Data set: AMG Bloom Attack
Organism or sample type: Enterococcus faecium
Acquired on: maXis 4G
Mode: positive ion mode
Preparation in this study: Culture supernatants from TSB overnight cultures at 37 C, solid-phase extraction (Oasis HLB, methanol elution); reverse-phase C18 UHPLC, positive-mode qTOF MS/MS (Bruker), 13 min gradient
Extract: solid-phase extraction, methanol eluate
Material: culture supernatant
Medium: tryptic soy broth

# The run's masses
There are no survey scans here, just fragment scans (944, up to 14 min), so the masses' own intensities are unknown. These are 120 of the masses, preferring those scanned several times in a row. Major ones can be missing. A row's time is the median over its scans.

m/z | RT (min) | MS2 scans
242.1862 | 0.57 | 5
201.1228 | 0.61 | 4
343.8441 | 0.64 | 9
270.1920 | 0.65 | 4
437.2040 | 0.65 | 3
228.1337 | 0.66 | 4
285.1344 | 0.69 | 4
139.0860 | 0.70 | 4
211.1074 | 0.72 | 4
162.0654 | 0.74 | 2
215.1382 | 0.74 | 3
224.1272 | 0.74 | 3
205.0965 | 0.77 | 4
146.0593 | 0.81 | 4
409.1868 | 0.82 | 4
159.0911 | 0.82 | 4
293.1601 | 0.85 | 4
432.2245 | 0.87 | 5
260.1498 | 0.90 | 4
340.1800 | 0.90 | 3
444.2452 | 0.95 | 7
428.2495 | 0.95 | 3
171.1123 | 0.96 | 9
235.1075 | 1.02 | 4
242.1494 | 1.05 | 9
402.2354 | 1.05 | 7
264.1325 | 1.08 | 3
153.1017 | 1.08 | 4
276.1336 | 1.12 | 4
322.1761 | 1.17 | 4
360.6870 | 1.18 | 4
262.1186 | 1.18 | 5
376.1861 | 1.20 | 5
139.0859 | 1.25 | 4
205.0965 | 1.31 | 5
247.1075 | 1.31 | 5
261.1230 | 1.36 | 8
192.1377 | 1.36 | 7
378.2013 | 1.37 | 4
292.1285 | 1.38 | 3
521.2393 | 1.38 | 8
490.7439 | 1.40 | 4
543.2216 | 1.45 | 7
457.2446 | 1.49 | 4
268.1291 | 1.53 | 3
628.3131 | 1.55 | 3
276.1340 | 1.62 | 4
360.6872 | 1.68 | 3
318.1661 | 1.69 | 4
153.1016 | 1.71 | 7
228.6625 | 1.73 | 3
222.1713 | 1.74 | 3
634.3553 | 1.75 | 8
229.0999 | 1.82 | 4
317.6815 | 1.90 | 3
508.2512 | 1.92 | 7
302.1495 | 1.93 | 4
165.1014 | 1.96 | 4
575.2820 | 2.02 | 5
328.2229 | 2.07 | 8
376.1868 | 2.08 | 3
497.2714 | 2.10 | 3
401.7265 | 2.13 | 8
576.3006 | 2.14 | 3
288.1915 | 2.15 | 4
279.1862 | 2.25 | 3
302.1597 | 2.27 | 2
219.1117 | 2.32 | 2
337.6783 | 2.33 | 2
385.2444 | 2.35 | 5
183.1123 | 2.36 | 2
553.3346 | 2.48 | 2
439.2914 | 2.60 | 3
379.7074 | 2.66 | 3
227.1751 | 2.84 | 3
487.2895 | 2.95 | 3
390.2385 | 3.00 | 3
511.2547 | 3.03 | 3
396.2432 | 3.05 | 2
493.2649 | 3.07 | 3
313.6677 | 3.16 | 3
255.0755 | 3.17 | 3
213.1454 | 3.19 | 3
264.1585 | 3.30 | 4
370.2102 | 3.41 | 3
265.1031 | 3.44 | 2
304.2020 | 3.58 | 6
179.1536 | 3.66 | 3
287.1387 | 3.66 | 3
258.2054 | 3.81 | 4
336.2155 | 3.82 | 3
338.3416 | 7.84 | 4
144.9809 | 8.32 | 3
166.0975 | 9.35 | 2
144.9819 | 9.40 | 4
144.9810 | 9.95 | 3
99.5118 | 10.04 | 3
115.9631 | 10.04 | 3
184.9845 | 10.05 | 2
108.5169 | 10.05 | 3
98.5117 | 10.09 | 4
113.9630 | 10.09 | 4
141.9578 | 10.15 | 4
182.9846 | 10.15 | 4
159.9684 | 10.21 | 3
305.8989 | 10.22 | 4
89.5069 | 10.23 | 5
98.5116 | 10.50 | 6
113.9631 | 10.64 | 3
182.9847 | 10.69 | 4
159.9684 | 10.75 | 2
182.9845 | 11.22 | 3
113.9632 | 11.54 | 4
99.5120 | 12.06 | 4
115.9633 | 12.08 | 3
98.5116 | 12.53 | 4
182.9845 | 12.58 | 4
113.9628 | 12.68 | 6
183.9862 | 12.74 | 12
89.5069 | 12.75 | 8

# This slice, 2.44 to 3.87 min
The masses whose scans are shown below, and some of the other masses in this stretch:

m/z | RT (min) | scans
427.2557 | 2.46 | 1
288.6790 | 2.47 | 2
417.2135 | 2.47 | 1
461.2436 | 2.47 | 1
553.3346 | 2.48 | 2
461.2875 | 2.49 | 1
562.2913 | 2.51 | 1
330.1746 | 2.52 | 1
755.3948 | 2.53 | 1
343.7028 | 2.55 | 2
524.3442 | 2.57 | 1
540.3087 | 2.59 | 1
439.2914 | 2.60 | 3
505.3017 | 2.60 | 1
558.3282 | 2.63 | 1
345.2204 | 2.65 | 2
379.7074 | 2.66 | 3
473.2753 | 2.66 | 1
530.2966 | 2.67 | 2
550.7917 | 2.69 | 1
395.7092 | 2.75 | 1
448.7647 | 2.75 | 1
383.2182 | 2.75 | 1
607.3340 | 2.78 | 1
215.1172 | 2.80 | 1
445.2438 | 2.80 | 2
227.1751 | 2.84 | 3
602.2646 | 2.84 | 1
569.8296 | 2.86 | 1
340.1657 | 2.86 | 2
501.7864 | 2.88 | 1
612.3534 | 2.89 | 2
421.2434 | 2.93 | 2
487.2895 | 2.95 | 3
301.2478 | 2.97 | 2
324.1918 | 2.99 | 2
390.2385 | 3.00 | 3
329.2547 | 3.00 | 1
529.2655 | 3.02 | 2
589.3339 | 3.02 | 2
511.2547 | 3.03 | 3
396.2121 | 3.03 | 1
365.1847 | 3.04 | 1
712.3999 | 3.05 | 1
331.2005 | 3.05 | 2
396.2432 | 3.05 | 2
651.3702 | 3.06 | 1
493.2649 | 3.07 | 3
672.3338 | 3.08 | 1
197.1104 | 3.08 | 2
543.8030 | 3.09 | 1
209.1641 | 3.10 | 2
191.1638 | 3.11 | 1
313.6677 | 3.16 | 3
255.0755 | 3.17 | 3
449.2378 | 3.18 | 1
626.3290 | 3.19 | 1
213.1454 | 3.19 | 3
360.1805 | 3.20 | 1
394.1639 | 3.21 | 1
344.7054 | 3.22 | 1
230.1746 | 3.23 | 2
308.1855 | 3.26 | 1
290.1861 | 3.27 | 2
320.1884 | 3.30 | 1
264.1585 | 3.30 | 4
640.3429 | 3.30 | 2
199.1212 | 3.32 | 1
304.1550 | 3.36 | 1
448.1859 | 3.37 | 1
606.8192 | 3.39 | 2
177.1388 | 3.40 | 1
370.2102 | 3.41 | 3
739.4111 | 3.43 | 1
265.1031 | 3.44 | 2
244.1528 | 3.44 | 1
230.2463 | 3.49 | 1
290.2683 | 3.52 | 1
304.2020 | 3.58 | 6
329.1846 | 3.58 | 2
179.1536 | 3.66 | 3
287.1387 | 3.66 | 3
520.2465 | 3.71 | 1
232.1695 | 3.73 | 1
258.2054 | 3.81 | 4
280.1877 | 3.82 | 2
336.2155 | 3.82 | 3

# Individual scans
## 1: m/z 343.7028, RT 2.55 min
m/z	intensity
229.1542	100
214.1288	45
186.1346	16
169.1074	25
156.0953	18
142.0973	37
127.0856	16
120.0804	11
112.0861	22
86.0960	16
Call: Low-mass fragments fit 120.0804 C8H10N+, 86.0960 C5H12N+. Often a marker: 86.0960 (leucine or isoleucine immonium); isomers are possible. Formula: undetermined. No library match.

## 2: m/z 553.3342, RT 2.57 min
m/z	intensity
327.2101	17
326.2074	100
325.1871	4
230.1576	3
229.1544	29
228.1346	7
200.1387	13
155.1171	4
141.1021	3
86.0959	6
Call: Tentatively CCC(C)C(NC(=O)C(N)CC(N)=O)C(=O)N1CCCC1C(=O)N1CCCC1C(=O)NC(CC(C)C)C(=O)O or a related isomer (C26H44N6O7, [M+H]+). Class: Polypeptides.
Fragment ions: 325.1871 C15H25N4O4+ | 229.1544 C11H21N2O3+ | 200.1387 C9H18N3O2+ | 155.1171 C8H15N2O+ | 86.0959 C5H12N+

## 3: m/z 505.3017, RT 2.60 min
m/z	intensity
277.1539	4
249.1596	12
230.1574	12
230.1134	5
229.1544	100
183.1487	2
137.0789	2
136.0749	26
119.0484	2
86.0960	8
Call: Tentatively CCC(C)C(NC(=O)C1CCCN1C(=O)C(NC(=O)C(N)Cc1ccc(O)cc1)C(C)CC)C(=O)O or a related isomer (C26H40N4O6, [M+H]+).
Fragment ions: 249.1596 C14H21N2O2+ | 230.1134 C9H16N3O4+ | 229.1544 C11H21N2O3+ | 136.0749 C8H10NO+ | 86.0960 C5H12N+
Possible structures for C26H40N4O6 [M+H]+ (probability): CCC(C)C(NC(=O)C1CCCN1C(=O)C(NC(=O)C(N)Cc1ccc(O)cc1)C(C)CC)C(=O)O (38%) | CCC(C)C(NC(=O)C1CCCN1C(=O)C(CC(C)C)NC(=O)C(N)Cc1ccc(O)cc1)C(=O)O (in silico) (3%) | CCC(C)C(NC(=O)C(N)Cc1ccc(O)cc1)C(=O)N1CCCC1C(=O)NC(CC(C)C)C(=O)O (in silico) (3%) | none of these (56%)

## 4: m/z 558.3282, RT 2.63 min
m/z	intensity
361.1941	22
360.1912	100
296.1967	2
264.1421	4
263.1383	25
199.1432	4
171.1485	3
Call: Likely CC(C)C(N)C(=O)NC(C(=O)N1CCCC1C(=O)N1CCCC1C(=O)NC(Cc1ccccc1)C(=O)O)C(C)C or a close isomer (C29H43N5O6, [M+H]+). Class: Polypeptides.
Fragment ions: 360.1912 C19H26N3O4+ | 263.1383 C14H19N2O3+ | 199.1432 C10H19N2O2+

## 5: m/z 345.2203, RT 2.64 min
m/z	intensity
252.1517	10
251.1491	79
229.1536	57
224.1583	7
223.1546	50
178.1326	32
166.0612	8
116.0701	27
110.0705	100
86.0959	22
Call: Reads as magnesium adduct ion (MgC13H34N2O5Na+).

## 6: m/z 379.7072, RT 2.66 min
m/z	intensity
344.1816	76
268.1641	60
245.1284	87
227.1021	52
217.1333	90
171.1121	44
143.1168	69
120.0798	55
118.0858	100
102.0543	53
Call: Low-mass fragments fit 118.0858 C5H12NO2+, 102.0543 C4H8NO2+. Formula: undetermined. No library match.

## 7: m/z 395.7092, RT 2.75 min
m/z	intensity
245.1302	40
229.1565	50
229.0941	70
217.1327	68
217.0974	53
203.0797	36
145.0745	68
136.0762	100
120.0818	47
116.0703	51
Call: Low-mass fragments fit 116.0703 C5H10NO2+. Formula: undetermined. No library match.

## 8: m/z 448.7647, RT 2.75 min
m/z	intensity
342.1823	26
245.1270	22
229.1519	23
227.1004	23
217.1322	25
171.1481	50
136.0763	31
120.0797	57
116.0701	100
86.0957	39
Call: Low-mass fragments fit 116.0701 C5H10NO2+, 86.0957 C5H12N+. Often a marker: 86.0957 (leucine or isoleucine immonium); isomers are possible. Formula: undetermined. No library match.

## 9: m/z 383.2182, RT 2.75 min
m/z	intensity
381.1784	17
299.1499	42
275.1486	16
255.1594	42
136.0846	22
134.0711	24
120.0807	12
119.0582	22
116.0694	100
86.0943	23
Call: Low-mass fragments fit 120.0807 C8H10N+, 116.0694 C5H10NO2+. Candidate ion formulas, none certain: C19H31N2O6+ 0.16. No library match.

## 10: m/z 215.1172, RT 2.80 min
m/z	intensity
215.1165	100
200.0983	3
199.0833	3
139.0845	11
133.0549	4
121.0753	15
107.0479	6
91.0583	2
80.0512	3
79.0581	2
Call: Candidate ion formulas, none certain: C13H15N2O+ 0.78. The first would be C13H14N2O as [M+H]+. Assuming C13H15N2O+: assigned ions: 139.0845 C7H11N2O+, 121.0753 C7H9N2+, 107.0479 C7H7O+. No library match.

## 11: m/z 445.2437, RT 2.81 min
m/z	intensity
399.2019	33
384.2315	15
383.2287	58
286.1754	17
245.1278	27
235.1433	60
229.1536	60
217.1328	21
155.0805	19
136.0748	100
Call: Losses from the precursor: C2H6O to 399.2019. Candidate ion formulas, none certain: C23H33N4O5+ 0.09. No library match.

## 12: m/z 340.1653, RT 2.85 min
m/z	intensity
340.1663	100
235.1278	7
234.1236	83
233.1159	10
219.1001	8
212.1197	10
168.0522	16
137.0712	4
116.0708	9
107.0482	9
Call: Ion formula probably C19H22N3O3+.
Fragment ions: 340.1663 C19H22N3O3+ precursor | 234.1236 C12H16N3O2+ | 233.1159 C14H17O3+ | 219.1001 C13H15O3+ | 137.0712 C7H9N2O+ | 116.0708 C5H10NO2+ | 107.0482 C7H7O+

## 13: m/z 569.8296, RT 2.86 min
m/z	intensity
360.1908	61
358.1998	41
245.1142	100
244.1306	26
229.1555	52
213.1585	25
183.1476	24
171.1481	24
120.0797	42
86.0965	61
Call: Low-mass fragments fit 86.0965 C5H12N+. Often a marker: 86.0965 (leucine or isoleucine immonium); isomers are possible. Formula: undetermined. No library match.

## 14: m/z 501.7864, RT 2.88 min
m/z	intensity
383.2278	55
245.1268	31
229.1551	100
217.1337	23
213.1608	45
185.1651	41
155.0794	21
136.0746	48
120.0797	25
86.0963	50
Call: Low-mass fragments fit 86.0963 C5H12N+. Often a marker: 86.0963 (leucine or isoleucine immonium); isomers are possible. Formula: undetermined. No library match.

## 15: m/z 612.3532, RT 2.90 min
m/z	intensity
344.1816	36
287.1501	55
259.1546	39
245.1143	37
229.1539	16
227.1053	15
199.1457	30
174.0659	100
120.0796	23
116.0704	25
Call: Low-mass fragments fit 116.0704 C5H10NO2+. Formula: undetermined. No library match.

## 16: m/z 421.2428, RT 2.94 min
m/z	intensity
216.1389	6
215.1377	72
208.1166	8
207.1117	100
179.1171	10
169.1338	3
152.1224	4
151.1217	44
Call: Likely formula C21H32N4O5 ([M+H]+, ion C21H33N4O5+). Class: Carboxylic acids and derivatives.
Fragment ions: 215.1377 C10H19N2O3+ | 207.1117 C11H15N2O2+ | 179.1171 C10H15N2O+ | 151.1217 C9H15N2+

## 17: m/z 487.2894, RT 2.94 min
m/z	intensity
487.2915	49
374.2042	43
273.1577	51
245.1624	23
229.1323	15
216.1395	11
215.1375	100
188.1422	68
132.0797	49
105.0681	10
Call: Likely formula C26H38N4O5 ([M+H]+, ion C26H39N4O5+).
Fragment ions: 487.2915 C26H39N4O5+ precursor | 374.2042 C20H28N3O4+ | 273.1577 C16H21N2O2+ | 245.1624 C15H21N2O+ | 229.1323 C14H17N2O+ | 215.1375 C10H19N2O3+ | 188.1422 C13H18N+ | 132.0797 C9H10N+ | 105.0681 C8H9+

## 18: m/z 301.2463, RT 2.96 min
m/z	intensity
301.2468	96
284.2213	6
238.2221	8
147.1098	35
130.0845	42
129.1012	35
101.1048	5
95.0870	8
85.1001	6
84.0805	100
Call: [M+H]+ of C16H32N2O3; best candidate, uncertain: Lys-C10:0, CCCCCCCCCC(=O)NC(CCCCN)C(=O)O.
Fragment ions: 301.2468 C16H33N2O3+ precursor | 284.2213 C16H30NO3+ (loss of NH3) | 130.0845 C6H12NO2+ | 129.1012 C6H13N2O+ | 85.1001 C6H13+ | 84.0805 C5H10N+
Possible structures for C16H32N2O3 [M+H]+ (probability): Lys-C10:0, CCCCCCCCCC(=O)NC(CCCCN)C(=O)O (64%) | none of these (36%)

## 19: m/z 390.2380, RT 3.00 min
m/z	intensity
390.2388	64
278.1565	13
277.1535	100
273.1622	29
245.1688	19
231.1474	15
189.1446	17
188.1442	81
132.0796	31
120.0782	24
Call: Ion formula probably C21H32N3O4+.
Fragment ions: 390.2388 C21H32N3O4+ precursor | 277.1535 C15H21N2O3+ | 231.1474 C14H19N2O+ | 188.1442 C13H18N+ | 132.0796 C9H10N+

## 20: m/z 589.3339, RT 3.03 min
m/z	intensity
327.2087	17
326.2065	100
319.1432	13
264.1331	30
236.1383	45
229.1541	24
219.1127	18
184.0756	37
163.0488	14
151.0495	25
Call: Formula: undetermined. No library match.

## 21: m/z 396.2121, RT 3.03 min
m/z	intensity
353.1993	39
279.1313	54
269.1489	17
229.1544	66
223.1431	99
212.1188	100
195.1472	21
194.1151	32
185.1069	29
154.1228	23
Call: Likely formula C19H29N3O6 ([M+H]+, ion C19H30N3O6+). This scan alone may not settle the call.
Fragment ions: 279.1313 C14H19N2O4+ | 269.1489 C13H21N2O4+ | 229.1544 C11H21N2O3+ | 223.1431 C12H19N2O2+ | 195.1472 C11H19N2O+ | 194.1151 C11H16NO2+ | 185.1069 C12H13N2+ | 154.1228 C9H16NO+

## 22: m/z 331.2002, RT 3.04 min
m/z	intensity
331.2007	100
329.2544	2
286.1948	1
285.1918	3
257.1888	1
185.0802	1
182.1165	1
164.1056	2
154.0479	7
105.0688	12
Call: Losses from the precursor: CH2O2 to 285.1918. Candidate ion formulas, none certain: C19H27N2O3+ 0.66. The first would be C19H26N2O3 as [M+H]+. Assuming C19H27N2O3+: peaks explained: 285.1918 C18H25N2O+, 257.1888 C18H25O+, 182.1165 C10H16NO2+, 164.1056 C10H14NO+, 154.0479 C7H8NO3+, 105.0688 C8H9+. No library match.

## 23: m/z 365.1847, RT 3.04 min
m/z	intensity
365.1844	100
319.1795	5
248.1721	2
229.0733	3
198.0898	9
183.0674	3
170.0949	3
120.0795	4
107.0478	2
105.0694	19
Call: Likely formula C22H24N2O3 ([M+H]+, ion C22H25N2O3+).
Fragment ions: 365.1844 C22H25N2O3+ precursor | 319.1795 C21H23N2O+ (loss of CH2O2) | 198.0898 C13H12NO+ | 170.0949 C12H12N+ | 120.0795 C8H10N+ | 107.0478 C7H7O+ | 105.0694 C8H9+

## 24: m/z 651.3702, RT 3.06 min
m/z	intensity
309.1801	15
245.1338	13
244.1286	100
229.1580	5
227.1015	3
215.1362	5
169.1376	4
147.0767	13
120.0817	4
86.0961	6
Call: Likely formula C31H50N6O9 ([M+H]+, ion C31H51N6O9+).
Fragment ions: 244.1286 C10H18N3O4+ | 229.1580 C16H21O+ | 147.0767 C5H11N2O3+ | 86.0961 C5H12N+

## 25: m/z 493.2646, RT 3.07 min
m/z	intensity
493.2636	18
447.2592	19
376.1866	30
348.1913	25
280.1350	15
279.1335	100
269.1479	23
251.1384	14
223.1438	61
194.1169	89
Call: Likely formula C24H36N4O7 ([M+H]+, ion C24H37N4O7+).
Fragment ions: 493.2636 C24H37N4O7+ precursor | 447.2592 C23H35N4O5+ (loss of CH2O2) | 376.1866 C19H26N3O5+ | 279.1335 C14H19N2O4+ | 269.1479 C13H21N2O4+ | 251.1384 C13H19N2O3+ | 223.1438 C12H19N2O2+ | 194.1169 C11H16NO2+

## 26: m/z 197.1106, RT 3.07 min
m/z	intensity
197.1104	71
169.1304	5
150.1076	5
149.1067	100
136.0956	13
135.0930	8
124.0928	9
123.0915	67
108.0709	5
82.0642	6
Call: Losses from the precursor: CH4S to 149.1067. Low-mass fragments fit 136.0956 C5H14NO3+, 123.0915 C7H11N2+. Candidate ion formulas, none certain: C10H17N2S+ 0.18. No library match.

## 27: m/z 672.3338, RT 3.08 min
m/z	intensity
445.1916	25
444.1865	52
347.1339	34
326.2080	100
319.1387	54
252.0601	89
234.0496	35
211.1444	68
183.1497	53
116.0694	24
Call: Low-mass fragments fit 116.0694 C5H10NO2+. Formula: undetermined. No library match.

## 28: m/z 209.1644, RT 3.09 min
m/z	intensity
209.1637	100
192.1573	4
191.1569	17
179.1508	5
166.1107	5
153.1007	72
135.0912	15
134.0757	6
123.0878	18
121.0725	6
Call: Likely formula C12H20N2O ([M+H]+, ion C12H21N2O+). This scan alone may not settle the call.
Fragment ions: 209.1637 C12H21N2O+ precursor | 153.1007 C8H13N2O+ (loss of C4H8) | 135.0912 C8H11N2+ (loss of C4H10O)

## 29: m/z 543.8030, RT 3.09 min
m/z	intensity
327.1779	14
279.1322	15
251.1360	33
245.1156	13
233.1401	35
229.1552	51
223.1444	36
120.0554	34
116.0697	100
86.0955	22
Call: Low-mass fragments fit 116.0697 C5H10NO2+, 86.0955 C5H12N+. Often a marker: 86.0955 (leucine or isoleucine immonium); isomers are possible. Formula: undetermined. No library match.

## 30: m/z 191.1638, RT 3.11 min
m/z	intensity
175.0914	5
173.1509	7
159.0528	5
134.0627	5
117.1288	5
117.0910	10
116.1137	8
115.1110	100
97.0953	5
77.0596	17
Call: Likely formula C10H22O3 ([M+H]+, ion C10H23O3+). Class: Organooxygen compounds. This scan alone may not settle the call.
Fragment ions: 117.0910 C6H13O2+ (loss of C4H10O) | 115.1110 C7H15O+ (loss of C3H8O2) | 77.0596 C3H9O2+

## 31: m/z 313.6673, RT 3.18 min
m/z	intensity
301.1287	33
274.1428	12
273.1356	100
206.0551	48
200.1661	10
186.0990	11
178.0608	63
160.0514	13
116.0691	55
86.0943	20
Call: Low-mass fragments fit 86.0943 C5H12N+. Often a marker: 86.0943 (leucine or isoleucine immonium); isomers are possible. Formula: undetermined. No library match.

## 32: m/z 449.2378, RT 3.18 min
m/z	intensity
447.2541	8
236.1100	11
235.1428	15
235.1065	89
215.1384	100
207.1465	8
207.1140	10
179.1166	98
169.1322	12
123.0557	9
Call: Likely formula C22H32N4O6 ([M+H]+, ion C22H33N4O6+).
Fragment ions: 235.1428 C13H19N2O2+ | 235.1065 C12H15N2O3+ | 215.1384 C10H19N2O3+ | 207.1465 C12H19N2O+ | 207.1140 C16H15+ | 179.1166 C10H15N2O+ | 169.1322 C9H17N2O+ | 123.0557 C6H7N2O+

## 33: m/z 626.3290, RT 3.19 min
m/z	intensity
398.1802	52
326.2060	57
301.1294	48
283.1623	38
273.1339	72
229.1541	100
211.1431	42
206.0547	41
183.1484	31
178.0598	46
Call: Likely formula C31H43N7O7 ([M+H]+, ion C31H44N7O7+). This scan alone may not settle the call.
Fragment ions: 229.1541 C11H21N2O3+ | 211.1431 C11H19N2O2+ | 206.0547 C9H8N3O3+ | 183.1484 C10H19N2O+ | 178.0598 C8H8N3O2+

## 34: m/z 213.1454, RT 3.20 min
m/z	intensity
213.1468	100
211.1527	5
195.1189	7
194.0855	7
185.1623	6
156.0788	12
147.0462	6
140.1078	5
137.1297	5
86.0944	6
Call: Elutes with scan 30, and the two masses fit one molecule, C10H22O3, as [M+H]+ there and [M+Na]+ here. So this ion is probably C10H22NaO3+.

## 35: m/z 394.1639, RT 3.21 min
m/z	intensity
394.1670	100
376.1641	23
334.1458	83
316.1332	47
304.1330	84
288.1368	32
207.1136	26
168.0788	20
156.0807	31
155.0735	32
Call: Ion formula probably C23H24NO5+.
Fragment ions: 394.1670 C23H24NO5+ precursor | 316.1332 C21H18NO2+ (loss of C2H6O3) | 304.1330 C20H18NO2+ (loss of C3H6O3) | 288.1368 C20H18NO+ | 168.0788 C12H10N+ | 156.0807 C11H10N+

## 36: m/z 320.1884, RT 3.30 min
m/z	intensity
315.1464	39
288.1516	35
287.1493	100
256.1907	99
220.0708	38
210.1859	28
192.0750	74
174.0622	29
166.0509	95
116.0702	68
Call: Likely formula C15H29NO4S ([M+H]+, ion C15H30NO4S+).

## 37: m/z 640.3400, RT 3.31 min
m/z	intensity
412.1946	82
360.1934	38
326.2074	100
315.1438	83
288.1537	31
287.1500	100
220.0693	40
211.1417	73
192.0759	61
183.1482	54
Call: Likely formula C32H45N7O7 ([M+H]+, ion C32H46N7O7+).
Fragment ions: 192.0759 C9H10N3O2+ | 183.1482 C10H19N2O+

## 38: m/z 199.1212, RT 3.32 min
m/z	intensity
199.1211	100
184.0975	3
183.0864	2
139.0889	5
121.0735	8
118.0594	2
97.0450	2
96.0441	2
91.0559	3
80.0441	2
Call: Composition C13H15N2+; not identified further. This scan alone may not settle the call.

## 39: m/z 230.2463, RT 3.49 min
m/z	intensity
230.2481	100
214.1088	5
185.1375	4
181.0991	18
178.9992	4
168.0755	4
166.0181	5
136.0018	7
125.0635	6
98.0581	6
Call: Ion formula probably C14H32NO+. This scan alone may not settle the call.

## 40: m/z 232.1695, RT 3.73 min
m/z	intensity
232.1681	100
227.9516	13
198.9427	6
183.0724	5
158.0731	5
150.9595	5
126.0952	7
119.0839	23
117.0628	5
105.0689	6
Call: Ion formula probably C15H22NO+. This scan alone may not settle the call.

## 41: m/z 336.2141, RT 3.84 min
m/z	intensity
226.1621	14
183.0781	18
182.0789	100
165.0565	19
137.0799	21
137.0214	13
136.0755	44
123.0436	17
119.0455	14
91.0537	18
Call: Tentatively C10:0 N-Acyl Tyrosine, CCCCCCCCCC(=O)NC(Cc1ccc(O)cc1)C(=O)O or a related isomer (C19H29NO4, [M+H]+).
Fragment ions: 183.0781 C13H11O+ | 182.0789 C9H12NO3+ | 137.0214 C7H5O3+ | 136.0755 C8H10NO+ | 123.0436 C7H7O2+ | 91.0537 C7H7+
Possible structures for C19H29NO4 [M+H]+ (probability): C10:0 N-Acyl Tyrosine, CCCCCCCCCC(=O)NC(Cc1ccc(O)cc1)C(=O)O (14%) | none of these (86%)

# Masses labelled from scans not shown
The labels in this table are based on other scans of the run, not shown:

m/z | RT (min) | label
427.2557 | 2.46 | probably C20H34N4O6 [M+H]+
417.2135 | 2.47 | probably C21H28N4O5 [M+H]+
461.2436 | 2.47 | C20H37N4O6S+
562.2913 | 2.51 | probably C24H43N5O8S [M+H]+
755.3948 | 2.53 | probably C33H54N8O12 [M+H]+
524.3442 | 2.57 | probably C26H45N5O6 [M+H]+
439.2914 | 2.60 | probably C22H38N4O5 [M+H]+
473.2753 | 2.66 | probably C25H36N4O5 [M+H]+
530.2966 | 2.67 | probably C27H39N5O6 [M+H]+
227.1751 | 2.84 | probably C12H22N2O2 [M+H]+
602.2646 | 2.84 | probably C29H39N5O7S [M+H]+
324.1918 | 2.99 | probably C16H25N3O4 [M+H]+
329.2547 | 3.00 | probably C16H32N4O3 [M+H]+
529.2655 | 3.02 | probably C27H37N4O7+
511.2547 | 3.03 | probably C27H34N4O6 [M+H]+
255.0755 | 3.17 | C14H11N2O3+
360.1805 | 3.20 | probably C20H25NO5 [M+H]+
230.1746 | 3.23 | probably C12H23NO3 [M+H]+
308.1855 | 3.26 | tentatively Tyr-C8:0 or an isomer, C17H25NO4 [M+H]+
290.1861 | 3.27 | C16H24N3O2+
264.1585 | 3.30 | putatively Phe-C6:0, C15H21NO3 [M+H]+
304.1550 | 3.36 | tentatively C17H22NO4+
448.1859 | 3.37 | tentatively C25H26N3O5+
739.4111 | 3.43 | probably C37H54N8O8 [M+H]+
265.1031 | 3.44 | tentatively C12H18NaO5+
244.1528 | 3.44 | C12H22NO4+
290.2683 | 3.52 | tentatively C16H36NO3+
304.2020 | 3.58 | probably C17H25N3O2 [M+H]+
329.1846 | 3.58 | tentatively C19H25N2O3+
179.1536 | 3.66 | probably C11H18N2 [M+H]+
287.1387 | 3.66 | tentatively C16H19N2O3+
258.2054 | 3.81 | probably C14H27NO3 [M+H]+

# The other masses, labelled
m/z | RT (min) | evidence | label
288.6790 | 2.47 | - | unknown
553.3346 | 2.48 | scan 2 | tentatively CCC(C)C(NC(=O)C(N)CC(N)=O)C(=O)N1CCCC1C(=O)N1CCCC1C(=O)NC(CC(C)C)C(=O)O or an isomer, C26H44N6O7 [M+H]+
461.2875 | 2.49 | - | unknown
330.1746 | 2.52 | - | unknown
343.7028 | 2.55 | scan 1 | unknown
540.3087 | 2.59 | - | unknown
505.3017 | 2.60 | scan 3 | tentatively CCC(C)C(NC(=O)C1CCCN1C(=O)C(NC(=O)C(N)Cc1ccc(O)cc1)C(C)CC)C(=O)O or an isomer, C26H40N4O6 [M+H]+
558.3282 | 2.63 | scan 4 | likely CC(C)C(N)C(=O)NC(C(=O)N1CCCC1C(=O)N1CCCC1C(=O)NC(Cc1ccccc1)C(=O)O)C(C)C or an isomer, C29H43N5O6 [M+H]+
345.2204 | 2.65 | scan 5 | probably a magnesium adduct ion
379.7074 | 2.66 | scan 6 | unknown
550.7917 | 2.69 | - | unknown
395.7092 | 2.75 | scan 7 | unknown
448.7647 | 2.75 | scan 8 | unknown
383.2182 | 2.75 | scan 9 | unknown
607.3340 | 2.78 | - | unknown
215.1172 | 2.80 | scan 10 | unknown
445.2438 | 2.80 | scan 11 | unknown
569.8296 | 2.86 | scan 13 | unknown
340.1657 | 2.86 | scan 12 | tentatively C19H22N3O3+
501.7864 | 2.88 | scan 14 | unknown
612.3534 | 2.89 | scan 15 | unknown
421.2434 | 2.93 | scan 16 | probably C21H32N4O5 [M+H]+
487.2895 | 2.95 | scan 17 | probably C26H38N4O5 [M+H]+
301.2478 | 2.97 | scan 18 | tentatively Lys-C10:0, C16H32N2O3 [M+H]+
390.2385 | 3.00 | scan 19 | tentatively C21H32N3O4+
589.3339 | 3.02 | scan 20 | unknown
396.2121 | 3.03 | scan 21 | probably C19H29N3O6 [M+H]+
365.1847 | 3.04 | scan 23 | probably C22H24N2O3 [M+H]+
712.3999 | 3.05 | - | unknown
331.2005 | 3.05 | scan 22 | unknown
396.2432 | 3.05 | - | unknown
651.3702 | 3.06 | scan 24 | probably C31H50N6O9 [M+H]+
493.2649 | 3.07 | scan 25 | probably C24H36N4O7 [M+H]+
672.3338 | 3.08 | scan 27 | unknown
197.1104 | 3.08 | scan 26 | unknown
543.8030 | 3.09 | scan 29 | unknown
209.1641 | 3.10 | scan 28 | probably C12H20N2O [M+H]+
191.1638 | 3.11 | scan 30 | probably C10H22O3 [M+H]+
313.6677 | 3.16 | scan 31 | unknown
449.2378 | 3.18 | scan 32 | probably C22H32N4O6 [M+H]+
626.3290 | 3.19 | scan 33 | probably C31H43N7O7 [M+H]+
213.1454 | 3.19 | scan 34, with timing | probably [M+Na]+ of the molecule that gives 191.1638 (C10H22O3)
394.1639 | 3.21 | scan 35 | tentatively C23H24NO5+
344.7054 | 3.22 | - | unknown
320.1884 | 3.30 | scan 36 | probably C15H29NO4S [M+H]+
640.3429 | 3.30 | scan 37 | probably C32H45N7O7 [M+H]+
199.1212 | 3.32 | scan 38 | probably C13H15N2+
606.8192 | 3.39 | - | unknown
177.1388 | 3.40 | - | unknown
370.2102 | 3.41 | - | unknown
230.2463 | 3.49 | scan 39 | tentatively C14H32NO+
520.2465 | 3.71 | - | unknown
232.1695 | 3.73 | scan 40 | tentatively C15H22NO+
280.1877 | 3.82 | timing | probably [M+Na]+ of the molecule that gives 258.2054 (C14H27NO3)
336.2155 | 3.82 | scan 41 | tentatively C10:0 N-Acyl Tyrosine or an isomer, C19H29NO4 [M+H]+

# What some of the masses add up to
- At 3.11 min, 2 masses probably come from one molecule, C10H22O3: 191.1638 [M+H]+ and 213.1454 [M+Na]+.
- At 3.81 min, 2 masses probably come from one molecule, C14H27NO3: 258.2054 [M+H]+ and 280.1877 [M+Na]+.